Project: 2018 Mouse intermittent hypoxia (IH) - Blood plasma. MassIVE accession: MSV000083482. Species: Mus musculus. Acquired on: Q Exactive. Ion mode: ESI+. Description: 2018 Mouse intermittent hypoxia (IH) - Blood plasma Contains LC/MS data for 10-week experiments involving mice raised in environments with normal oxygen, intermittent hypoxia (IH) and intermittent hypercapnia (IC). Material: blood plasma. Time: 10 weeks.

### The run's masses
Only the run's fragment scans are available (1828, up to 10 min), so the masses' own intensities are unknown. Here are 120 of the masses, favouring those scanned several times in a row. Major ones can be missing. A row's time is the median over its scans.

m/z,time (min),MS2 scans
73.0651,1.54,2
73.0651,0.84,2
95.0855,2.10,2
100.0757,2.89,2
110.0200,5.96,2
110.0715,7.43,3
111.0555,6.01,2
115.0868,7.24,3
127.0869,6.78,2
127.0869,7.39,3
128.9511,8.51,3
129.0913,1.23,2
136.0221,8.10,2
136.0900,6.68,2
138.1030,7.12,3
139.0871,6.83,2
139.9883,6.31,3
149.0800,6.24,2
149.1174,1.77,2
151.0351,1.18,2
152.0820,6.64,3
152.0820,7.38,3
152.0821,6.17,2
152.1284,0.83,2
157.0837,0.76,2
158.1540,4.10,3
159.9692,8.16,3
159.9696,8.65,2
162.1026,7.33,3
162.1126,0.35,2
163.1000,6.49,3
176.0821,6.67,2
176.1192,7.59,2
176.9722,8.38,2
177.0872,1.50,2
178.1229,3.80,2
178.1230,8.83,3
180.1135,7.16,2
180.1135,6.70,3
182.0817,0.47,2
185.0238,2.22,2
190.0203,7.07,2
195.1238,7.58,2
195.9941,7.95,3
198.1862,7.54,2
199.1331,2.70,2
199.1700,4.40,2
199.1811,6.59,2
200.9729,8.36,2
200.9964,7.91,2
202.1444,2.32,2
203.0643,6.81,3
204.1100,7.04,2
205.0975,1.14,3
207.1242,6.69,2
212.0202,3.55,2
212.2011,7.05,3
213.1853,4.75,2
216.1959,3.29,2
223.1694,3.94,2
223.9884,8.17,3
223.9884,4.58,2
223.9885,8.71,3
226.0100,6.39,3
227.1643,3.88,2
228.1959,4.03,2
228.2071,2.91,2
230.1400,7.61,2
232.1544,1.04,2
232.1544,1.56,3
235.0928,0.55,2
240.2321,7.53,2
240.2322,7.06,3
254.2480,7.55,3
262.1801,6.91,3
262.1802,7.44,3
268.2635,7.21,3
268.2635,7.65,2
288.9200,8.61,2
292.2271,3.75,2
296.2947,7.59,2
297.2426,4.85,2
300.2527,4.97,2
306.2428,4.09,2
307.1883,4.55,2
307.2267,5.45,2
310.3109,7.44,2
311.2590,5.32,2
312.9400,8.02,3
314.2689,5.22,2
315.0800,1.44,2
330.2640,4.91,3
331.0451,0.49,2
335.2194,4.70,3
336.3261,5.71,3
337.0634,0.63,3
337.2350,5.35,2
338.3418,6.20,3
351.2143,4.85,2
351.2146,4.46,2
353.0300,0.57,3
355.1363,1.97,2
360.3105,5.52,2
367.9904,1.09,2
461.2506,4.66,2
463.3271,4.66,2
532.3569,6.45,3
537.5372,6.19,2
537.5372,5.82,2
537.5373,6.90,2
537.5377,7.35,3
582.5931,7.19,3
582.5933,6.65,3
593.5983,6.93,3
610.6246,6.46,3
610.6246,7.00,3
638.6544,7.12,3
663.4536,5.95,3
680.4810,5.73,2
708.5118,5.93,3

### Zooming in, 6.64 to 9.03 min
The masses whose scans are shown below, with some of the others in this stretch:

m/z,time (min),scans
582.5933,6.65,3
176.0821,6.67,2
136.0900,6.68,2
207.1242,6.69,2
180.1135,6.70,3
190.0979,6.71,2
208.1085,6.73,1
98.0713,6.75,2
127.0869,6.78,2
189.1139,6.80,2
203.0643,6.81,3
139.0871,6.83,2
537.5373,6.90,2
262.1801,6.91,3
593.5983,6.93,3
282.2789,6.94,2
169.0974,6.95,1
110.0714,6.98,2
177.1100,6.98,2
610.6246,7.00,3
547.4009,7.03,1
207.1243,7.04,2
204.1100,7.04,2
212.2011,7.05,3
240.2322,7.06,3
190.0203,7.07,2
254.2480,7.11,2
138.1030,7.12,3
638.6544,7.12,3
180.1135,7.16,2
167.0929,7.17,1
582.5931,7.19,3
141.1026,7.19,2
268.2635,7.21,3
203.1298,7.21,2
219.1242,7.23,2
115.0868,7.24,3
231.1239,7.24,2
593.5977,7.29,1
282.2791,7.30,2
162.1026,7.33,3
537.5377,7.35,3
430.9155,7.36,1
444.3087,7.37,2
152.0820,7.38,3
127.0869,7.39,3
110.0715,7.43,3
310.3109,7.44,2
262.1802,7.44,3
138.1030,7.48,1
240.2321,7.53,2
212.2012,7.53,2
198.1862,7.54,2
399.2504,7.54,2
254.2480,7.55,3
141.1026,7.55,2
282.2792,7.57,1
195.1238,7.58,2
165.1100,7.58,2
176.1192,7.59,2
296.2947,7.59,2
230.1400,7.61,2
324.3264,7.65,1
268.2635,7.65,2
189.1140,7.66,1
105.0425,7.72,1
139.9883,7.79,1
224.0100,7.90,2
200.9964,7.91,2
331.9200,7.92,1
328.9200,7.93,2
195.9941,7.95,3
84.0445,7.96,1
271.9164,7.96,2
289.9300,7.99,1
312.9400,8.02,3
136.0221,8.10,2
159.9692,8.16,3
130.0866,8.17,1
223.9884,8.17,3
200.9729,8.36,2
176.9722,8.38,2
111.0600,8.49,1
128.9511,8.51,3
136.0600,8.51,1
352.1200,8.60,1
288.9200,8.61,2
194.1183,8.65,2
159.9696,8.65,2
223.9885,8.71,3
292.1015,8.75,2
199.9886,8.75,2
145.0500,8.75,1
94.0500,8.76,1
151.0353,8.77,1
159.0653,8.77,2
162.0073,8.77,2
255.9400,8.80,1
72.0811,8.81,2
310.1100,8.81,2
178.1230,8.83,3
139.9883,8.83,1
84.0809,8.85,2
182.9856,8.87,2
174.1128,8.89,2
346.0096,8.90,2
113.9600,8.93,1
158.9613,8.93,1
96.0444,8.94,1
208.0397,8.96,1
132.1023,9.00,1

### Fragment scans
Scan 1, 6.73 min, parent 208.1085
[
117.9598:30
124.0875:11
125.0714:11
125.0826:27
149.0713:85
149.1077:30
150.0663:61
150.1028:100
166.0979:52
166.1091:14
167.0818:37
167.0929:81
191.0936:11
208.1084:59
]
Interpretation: Ion formula probably C10H14N3O2+. A better scan would help confirm this.
Assigned peaks:
208.1084 = C10H14N3O2+ precursor
167.0818 = C8H11N2O2+ (C2H3N lost)
166.0979 = C8H12N3O+ (C2H2O lost)
150.1028 = C8H12N3+ (C2H2O2 lost)
150.0663 = C7H8N3O+ (C3H6O lost)
149.1077 = C9H13N2+ (CHNO2 lost)
149.0713 = C8H9N2O+ (C2H5NO lost)
125.0714 = C6H9N2O+ (C4H5NO lost)
124.0875 = C6H10N3+ (C4H4O2 lost)

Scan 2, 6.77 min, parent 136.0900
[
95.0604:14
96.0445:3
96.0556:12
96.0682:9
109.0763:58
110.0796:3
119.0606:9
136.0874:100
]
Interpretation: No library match. No confident formula.

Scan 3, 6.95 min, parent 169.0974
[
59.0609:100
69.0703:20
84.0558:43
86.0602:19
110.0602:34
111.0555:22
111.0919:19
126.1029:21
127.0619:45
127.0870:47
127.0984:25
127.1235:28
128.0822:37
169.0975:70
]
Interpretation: Composition C8H13N2O2+; not identified further.
Assigned peaks:
169.0975 = C8H13N2O2+ precursor
127.0870 = C6H11N2O+ (C2H2O lost)
111.0919 = C6H11N2+ (C2H2O2 lost)
111.0555 = C5H7N2O+ (C3H6O lost)
110.0602 = C6H8NO+ (C2H5NO lost)
86.0602 = C4H8NO+ (C4H5NO lost)
69.0703 = C5H9+ (C3H4N2O2 lost)
59.0609 = C2H7N2+ (C6H6O2 lost)

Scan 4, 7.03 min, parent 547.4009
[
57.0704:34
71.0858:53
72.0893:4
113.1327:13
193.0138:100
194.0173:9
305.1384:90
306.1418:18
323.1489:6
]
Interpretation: Likely formula C33H54O6 ([M+H]+, ion C33H55O6+). Likely class: Benzene and substituted derivatives.
Assigned peaks:
323.1489 = C17H23O6+
305.1384 = C17H21O5+
193.0138 = C9H5O5+
113.1327 = C8H17+
71.0858 = C5H11+
57.0704 = C4H9+

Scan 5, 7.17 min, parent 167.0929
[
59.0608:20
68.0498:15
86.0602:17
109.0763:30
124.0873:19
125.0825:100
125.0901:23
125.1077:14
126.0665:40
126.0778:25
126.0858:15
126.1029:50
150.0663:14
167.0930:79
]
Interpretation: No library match. No confident formula. Mass differences fit NH3 to 150.0663, C2H2O to 125.0825, HNCO to 124.0873. Low-mass fragments fit 126.0665 C5H8N3O+, 125.0825 C5H9N4+, 124.0873 C6H10N3+, 109.0763 C6H9N2+, 86.0602 C4H8NO+, 68.0498 C4H6N+, 59.0608 C2H7N2+.

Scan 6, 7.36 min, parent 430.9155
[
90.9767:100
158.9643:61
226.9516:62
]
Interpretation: Reads as salt cluster ion.

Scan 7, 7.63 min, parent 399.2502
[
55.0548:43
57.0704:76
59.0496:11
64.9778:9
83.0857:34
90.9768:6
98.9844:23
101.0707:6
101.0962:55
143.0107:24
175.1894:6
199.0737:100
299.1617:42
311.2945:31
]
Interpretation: Composition C18H40O7P+; not identified further. Likely class: Organic phosphoric acids and derivatives.
Assigned peaks:
299.1617 = C12H28O6P+ (C6H12O lost)
199.0737 = C6H16O5P+
143.0107 = C2H8O5P+
101.0962 = C6H13O+
98.9844 = H4O4P+
83.0857 = C6H11+
59.0496 = C3H7O+
57.0704 = C4H9+
55.0548 = C4H7+

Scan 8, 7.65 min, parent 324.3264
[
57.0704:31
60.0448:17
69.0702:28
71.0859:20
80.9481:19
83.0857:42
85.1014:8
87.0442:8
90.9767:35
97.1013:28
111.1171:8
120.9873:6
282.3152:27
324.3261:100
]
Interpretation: Composition C21H42NO+; not identified further.
Assigned peaks:
324.3261 = C21H42NO+ precursor
282.3152 = C19H40N+ (C2H2O lost)
111.1171 = C8H15+
97.1013 = C7H13+
85.1014 = C6H13+
83.0857 = C6H11+
71.0859 = C5H11+
69.0702 = C5H9+
60.0448 = C2H6NO+
57.0704 = C4H9+

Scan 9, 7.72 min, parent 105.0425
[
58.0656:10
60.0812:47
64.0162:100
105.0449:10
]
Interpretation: Composition C4H6N2Na+; not identified further. This ion alone may not settle the call.
Assigned peaks:
64.0162 = C2H3NNa+ (C2H3N lost)

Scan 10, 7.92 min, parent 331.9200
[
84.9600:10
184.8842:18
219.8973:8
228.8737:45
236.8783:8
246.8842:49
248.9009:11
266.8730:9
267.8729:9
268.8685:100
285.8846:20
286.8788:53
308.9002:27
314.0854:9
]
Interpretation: Reads as inorganic or metal-containing ion.

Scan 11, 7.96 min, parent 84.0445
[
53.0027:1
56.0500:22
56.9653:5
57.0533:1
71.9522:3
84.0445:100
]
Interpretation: Composition C4H6NO+; not identified further.
Assigned peaks:
84.0445 = C4H6NO+ precursor
56.0500 = C3H6N+ (CO lost)
53.0027 = C3HO+ (CH5N lost)

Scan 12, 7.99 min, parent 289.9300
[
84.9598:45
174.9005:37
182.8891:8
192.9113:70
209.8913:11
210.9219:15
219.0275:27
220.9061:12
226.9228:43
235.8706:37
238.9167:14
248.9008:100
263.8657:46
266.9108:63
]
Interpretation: Reads as inorganic or metal-containing ion.

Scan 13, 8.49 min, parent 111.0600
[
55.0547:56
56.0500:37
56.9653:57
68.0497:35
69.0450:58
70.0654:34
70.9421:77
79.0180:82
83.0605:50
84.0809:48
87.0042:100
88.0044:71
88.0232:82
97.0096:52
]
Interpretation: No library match. No confident formula.

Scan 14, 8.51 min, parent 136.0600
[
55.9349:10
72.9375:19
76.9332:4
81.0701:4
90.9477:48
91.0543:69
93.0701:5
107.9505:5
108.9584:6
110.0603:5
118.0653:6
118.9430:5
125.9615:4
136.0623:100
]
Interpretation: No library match. No confident formula.

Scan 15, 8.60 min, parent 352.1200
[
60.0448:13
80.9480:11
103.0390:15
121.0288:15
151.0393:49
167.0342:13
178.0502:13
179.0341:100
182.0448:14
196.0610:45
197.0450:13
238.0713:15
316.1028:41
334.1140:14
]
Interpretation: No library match. No confident formula. Low-mass fragments fit 103.0390 C4H7O3+, 60.0448 C2H6NO+.

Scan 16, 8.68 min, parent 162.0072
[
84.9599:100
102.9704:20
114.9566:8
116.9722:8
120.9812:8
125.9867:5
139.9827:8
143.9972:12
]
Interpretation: Reads as inorganic or metal-containing ion.

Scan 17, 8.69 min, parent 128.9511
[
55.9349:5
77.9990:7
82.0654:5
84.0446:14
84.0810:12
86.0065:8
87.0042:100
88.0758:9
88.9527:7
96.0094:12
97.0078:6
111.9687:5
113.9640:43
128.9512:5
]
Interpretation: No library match. No confident formula.

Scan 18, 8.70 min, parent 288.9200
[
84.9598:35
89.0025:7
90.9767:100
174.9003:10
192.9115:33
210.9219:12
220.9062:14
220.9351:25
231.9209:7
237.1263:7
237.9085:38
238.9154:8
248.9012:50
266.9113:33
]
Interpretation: Reads as inorganic or metal-containing ion.

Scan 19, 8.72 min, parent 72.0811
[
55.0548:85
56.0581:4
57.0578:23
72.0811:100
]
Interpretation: Composition C4H10N+; not identified further.
Assigned peaks:
72.0811 = C4H10N+ precursor
55.0548 = C4H7+ (NH3 lost)

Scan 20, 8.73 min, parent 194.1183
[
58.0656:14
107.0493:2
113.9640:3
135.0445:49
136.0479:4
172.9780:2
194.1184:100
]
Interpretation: Ion formula probably C11H16NO2+.
Structure candidates for C11H16NO2 [M]+, most likely first:
(3-carboxyphenyl)methyl-trimethylazanium, C[N+](C)(C)Cc1cccc(C(=O)O)c1 0.41
(4-carboxyphenyl)methyl-trimethylazanium, C[N+](C)(C)Cc1ccc(C(=O)O)cc1 0.05
not listed 0.54
Assigned peaks:
194.1184 = C11H16NO2+ precursor
135.0445 = C8H7O2+ (C3H9N lost)
107.0493 = C7H7O+ (C4H9NO lost)
58.0656 = C3H8N+ (C8H8O2 lost)

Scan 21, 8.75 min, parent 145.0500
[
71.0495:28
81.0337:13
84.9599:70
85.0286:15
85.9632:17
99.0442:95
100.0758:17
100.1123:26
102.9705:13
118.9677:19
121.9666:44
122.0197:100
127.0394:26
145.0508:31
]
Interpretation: Composition C6H9O4+; not identified further. Some main peaks are unassigned, so the spectrum may be mixed.

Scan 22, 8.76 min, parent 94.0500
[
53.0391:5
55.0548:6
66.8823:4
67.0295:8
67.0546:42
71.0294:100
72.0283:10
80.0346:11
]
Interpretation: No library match. No confident formula.

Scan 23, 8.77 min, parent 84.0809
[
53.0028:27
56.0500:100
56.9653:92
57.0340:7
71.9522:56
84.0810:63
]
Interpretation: Composition C5H10N+; not identified further.

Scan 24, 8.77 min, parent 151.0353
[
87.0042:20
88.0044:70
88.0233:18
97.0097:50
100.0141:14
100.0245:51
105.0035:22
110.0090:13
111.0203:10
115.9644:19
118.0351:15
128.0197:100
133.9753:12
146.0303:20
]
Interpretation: Likely magnesium adduct ion: MgC5H7N2O2+. A better scan would help confirm this.

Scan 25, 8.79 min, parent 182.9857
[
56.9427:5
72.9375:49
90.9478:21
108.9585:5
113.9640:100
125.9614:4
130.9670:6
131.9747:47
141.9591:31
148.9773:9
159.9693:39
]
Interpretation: Reads as inorganic or metal-containing ion.

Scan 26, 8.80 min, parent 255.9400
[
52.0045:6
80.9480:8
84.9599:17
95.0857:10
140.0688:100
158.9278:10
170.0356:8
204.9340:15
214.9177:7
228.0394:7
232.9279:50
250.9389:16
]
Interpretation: Reads as inorganic or metal-containing ion.

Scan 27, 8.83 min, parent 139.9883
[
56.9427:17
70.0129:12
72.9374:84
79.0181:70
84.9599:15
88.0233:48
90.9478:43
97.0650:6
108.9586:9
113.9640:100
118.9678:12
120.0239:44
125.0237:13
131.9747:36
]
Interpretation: Reads as inorganic or metal-containing ion. A better scan would help confirm this.

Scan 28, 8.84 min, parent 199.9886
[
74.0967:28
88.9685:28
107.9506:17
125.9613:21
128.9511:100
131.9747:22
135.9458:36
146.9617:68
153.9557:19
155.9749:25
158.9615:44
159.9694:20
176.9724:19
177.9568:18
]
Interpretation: Reads as inorganic or metal-containing ion.

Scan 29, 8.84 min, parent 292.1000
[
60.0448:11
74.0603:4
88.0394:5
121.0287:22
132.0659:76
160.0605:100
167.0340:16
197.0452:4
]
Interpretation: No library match. Tentative formulas, best first: C9H19NNaO8+, score 0.52. If right, neutral C9H19NO8, [M+Na]+. If C9H19NNaO8+: fragment formulas: 197.0452 C9H9O5+, 167.0340 C8H7O4+, 160.0605 C6H10NO4+, 132.0659 C5H10NO3+, 121.0287 C7H5O2+, 88.0394 C3H6NO2+, 74.0603 C3H8NO+, 60.0448 C2H6NO+.

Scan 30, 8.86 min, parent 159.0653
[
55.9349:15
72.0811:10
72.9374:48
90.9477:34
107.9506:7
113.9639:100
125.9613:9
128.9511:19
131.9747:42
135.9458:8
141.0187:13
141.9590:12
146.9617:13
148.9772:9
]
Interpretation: Composition C7H11O4+; not identified further. May be an in-source fragment. Some main peaks are unassigned, so the spectrum may be mixed.

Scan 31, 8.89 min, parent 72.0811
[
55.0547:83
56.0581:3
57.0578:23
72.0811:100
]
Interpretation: Composition C4H10N+; not identified further.
Assigned peaks:
72.0811 = C4H10N+ precursor
55.0547 = C4H7+ (NH3 lost)

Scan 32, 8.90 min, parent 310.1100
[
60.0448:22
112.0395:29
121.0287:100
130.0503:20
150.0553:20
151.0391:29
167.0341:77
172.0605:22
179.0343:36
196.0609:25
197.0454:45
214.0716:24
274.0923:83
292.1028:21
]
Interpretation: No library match. No confident formula. Low-mass fragments fit 130.0503 C5H8NO3+, 112.0395 C5H6NO2+, 60.0448 C2H6NO+.

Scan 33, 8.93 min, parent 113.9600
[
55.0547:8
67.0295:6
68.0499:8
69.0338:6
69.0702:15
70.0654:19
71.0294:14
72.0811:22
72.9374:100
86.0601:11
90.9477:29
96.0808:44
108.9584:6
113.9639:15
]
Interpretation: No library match. No confident formula.

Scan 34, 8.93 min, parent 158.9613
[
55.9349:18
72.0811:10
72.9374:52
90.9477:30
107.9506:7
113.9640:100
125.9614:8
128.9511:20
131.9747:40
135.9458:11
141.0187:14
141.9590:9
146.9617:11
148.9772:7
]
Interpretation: Reads as salt cluster ion.

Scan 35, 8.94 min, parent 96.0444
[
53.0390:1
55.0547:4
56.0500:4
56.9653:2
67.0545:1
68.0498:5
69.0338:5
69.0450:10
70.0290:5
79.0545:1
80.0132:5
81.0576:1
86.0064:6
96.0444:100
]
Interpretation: Likely formula C5H5NO ([M+H]+, ion C5H6NO+).

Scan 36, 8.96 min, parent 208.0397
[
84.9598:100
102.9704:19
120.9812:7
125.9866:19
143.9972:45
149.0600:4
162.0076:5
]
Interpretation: Likely calcium adduct ion: CaC7H10N3O2+.

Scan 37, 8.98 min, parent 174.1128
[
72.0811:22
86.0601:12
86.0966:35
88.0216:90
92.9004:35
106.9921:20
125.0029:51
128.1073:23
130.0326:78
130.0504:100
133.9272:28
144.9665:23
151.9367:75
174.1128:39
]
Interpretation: Likely formula C8H15NO3 ([M+H]+, ion C8H16NO3+). Some main peaks are unassigned, so the spectrum may be mixed.

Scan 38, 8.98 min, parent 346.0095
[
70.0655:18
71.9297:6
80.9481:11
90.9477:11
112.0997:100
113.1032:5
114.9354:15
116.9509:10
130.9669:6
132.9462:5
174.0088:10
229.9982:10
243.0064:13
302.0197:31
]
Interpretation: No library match. No confident formula. Mass differences fit CO2 to 302.0197. Low-mass fragments fit 70.0655 C4H8N+.

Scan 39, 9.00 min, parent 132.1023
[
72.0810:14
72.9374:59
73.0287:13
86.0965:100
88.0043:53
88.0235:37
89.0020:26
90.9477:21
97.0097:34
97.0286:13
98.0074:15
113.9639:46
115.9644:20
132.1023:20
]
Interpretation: Likely formula C6H13NO2 ([M+H]+, ion C6H14NO2+). Some main peaks are unassigned, so the spectrum may be mixed.

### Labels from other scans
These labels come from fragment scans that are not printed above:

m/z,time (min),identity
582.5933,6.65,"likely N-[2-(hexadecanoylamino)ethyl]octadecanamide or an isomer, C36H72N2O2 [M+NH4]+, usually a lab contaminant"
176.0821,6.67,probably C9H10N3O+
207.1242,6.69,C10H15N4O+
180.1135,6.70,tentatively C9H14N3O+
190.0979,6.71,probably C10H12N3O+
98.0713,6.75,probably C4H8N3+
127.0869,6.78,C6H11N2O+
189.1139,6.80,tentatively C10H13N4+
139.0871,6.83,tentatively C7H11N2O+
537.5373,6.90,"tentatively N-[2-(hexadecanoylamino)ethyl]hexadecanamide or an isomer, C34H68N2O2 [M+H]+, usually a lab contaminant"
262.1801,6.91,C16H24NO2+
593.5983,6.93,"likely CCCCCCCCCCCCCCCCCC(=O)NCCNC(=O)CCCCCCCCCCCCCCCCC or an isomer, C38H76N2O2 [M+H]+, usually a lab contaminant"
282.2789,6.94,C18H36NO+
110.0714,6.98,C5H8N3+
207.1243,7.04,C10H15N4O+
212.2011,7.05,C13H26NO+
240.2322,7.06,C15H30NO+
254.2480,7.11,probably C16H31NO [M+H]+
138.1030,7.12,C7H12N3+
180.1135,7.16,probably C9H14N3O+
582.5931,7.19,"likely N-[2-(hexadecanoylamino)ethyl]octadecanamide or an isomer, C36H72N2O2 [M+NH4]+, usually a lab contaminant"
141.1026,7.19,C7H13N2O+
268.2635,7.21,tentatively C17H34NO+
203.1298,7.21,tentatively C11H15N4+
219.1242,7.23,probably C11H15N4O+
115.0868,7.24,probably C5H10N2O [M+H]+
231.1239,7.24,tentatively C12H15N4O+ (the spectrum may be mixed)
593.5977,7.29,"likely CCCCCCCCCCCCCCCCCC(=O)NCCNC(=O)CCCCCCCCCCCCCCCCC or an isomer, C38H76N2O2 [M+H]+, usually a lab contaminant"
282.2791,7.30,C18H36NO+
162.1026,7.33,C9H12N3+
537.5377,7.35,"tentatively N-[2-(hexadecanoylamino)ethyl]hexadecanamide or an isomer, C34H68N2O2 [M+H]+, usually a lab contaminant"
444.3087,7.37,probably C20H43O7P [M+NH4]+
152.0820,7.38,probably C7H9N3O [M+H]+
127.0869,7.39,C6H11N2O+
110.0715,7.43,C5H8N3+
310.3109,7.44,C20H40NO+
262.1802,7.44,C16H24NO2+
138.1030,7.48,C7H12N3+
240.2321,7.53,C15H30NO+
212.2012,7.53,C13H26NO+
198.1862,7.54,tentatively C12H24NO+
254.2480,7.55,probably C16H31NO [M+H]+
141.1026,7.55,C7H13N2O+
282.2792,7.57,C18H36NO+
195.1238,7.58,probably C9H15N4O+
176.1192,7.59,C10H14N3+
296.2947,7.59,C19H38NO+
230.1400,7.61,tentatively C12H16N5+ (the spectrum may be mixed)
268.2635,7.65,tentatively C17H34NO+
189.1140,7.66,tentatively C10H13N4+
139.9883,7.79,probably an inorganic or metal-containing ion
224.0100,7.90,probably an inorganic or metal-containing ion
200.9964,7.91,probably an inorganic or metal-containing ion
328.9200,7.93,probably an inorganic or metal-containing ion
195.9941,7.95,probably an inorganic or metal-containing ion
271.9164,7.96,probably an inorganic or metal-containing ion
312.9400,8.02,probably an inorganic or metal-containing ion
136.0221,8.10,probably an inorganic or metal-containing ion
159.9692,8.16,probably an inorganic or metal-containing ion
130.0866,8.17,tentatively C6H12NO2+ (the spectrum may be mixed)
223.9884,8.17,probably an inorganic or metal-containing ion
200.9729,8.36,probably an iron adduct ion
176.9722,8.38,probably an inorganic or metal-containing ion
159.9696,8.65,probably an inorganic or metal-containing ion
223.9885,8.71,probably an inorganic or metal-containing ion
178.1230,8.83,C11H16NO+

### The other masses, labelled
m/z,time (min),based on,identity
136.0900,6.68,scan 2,unlabelled
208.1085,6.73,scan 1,tentatively C10H14N3O2+
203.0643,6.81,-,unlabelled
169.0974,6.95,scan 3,C8H13N2O2+
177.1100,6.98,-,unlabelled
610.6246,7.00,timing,"probably [M+NH4]+ of the molecule that gives 593.5983 (C38H76N2O2), usually a lab contaminant"
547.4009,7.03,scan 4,probably C33H54O6 [M+H]+
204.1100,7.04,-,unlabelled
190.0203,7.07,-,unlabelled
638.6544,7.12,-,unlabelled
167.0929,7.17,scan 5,unlabelled
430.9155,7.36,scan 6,probably a salt cluster ion
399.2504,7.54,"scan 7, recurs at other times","C18H40O7P+ (perhaps background, or a peak's tail)"
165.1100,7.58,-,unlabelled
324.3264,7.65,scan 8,C21H42NO+
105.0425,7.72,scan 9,probably C4H6N2Na+
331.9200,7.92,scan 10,probably an inorganic or metal-containing ion
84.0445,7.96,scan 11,C4H6NO+
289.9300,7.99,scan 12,probably an inorganic or metal-containing ion
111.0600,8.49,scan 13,unlabelled
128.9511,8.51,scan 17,unlabelled
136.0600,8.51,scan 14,unlabelled
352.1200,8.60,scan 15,unlabelled
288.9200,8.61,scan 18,probably an inorganic or metal-containing ion
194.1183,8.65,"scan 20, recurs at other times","tentatively C11H16NO2+ (perhaps background, or a peak's tail)"
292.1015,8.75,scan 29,unlabelled
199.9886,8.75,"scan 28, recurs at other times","probably an inorganic or metal-containing ion (perhaps background, or a peak's tail)"
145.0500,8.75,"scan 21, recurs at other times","probably C6H9O4+ (the spectrum may be mixed) (perhaps background, or a peak's tail)"
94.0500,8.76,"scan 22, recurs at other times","unlabelled (perhaps background, or a peak's tail)"
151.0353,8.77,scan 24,probably a magnesium adduct ion
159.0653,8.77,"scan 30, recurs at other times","probably C7H11O4+ (the spectrum may be mixed) (perhaps background, or a peak's tail)"
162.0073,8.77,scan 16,probably an inorganic or metal-containing ion
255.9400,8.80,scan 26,probably an inorganic or metal-containing ion
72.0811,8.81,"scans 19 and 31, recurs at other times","C4H10N+ (perhaps background, or a peak's tail)"
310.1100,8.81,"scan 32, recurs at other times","unlabelled (perhaps background, or a peak's tail)"
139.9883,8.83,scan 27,probably an inorganic or metal-containing ion
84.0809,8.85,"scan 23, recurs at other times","probably C5H10N+ (perhaps background, or a peak's tail)"
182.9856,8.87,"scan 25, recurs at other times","probably an inorganic or metal-containing ion (perhaps background, or a peak's tail)"
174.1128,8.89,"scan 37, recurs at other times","probably C8H15NO3 [M+H]+ (the spectrum may be mixed) (perhaps background, or a peak's tail)"
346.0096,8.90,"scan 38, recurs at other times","unlabelled (perhaps background, or a peak's tail)"
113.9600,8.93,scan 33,unlabelled
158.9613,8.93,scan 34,probably a salt cluster ion
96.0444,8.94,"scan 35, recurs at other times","probably C5H5NO [M+H]+ (perhaps background, or a peak's tail)"
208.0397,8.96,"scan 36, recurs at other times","probably a calcium adduct ion (perhaps background, or a peak's tail)"
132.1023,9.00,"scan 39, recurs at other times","probably C6H13NO2 [M+H]+ (the spectrum may be mixed) (perhaps background, or a peak's tail)"

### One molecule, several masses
- At 6.93 min, 2 masses probably come from one molecule, likely CCCCCCCCCCCCCCCCCC(=O)NCCNC(=O)CCCCCCCCCCCCCCCCC or an isomer (C38H76N2O2), usually a lab contaminant: 593.5983 [M+H]+ and 610.6246 [M+NH4]+.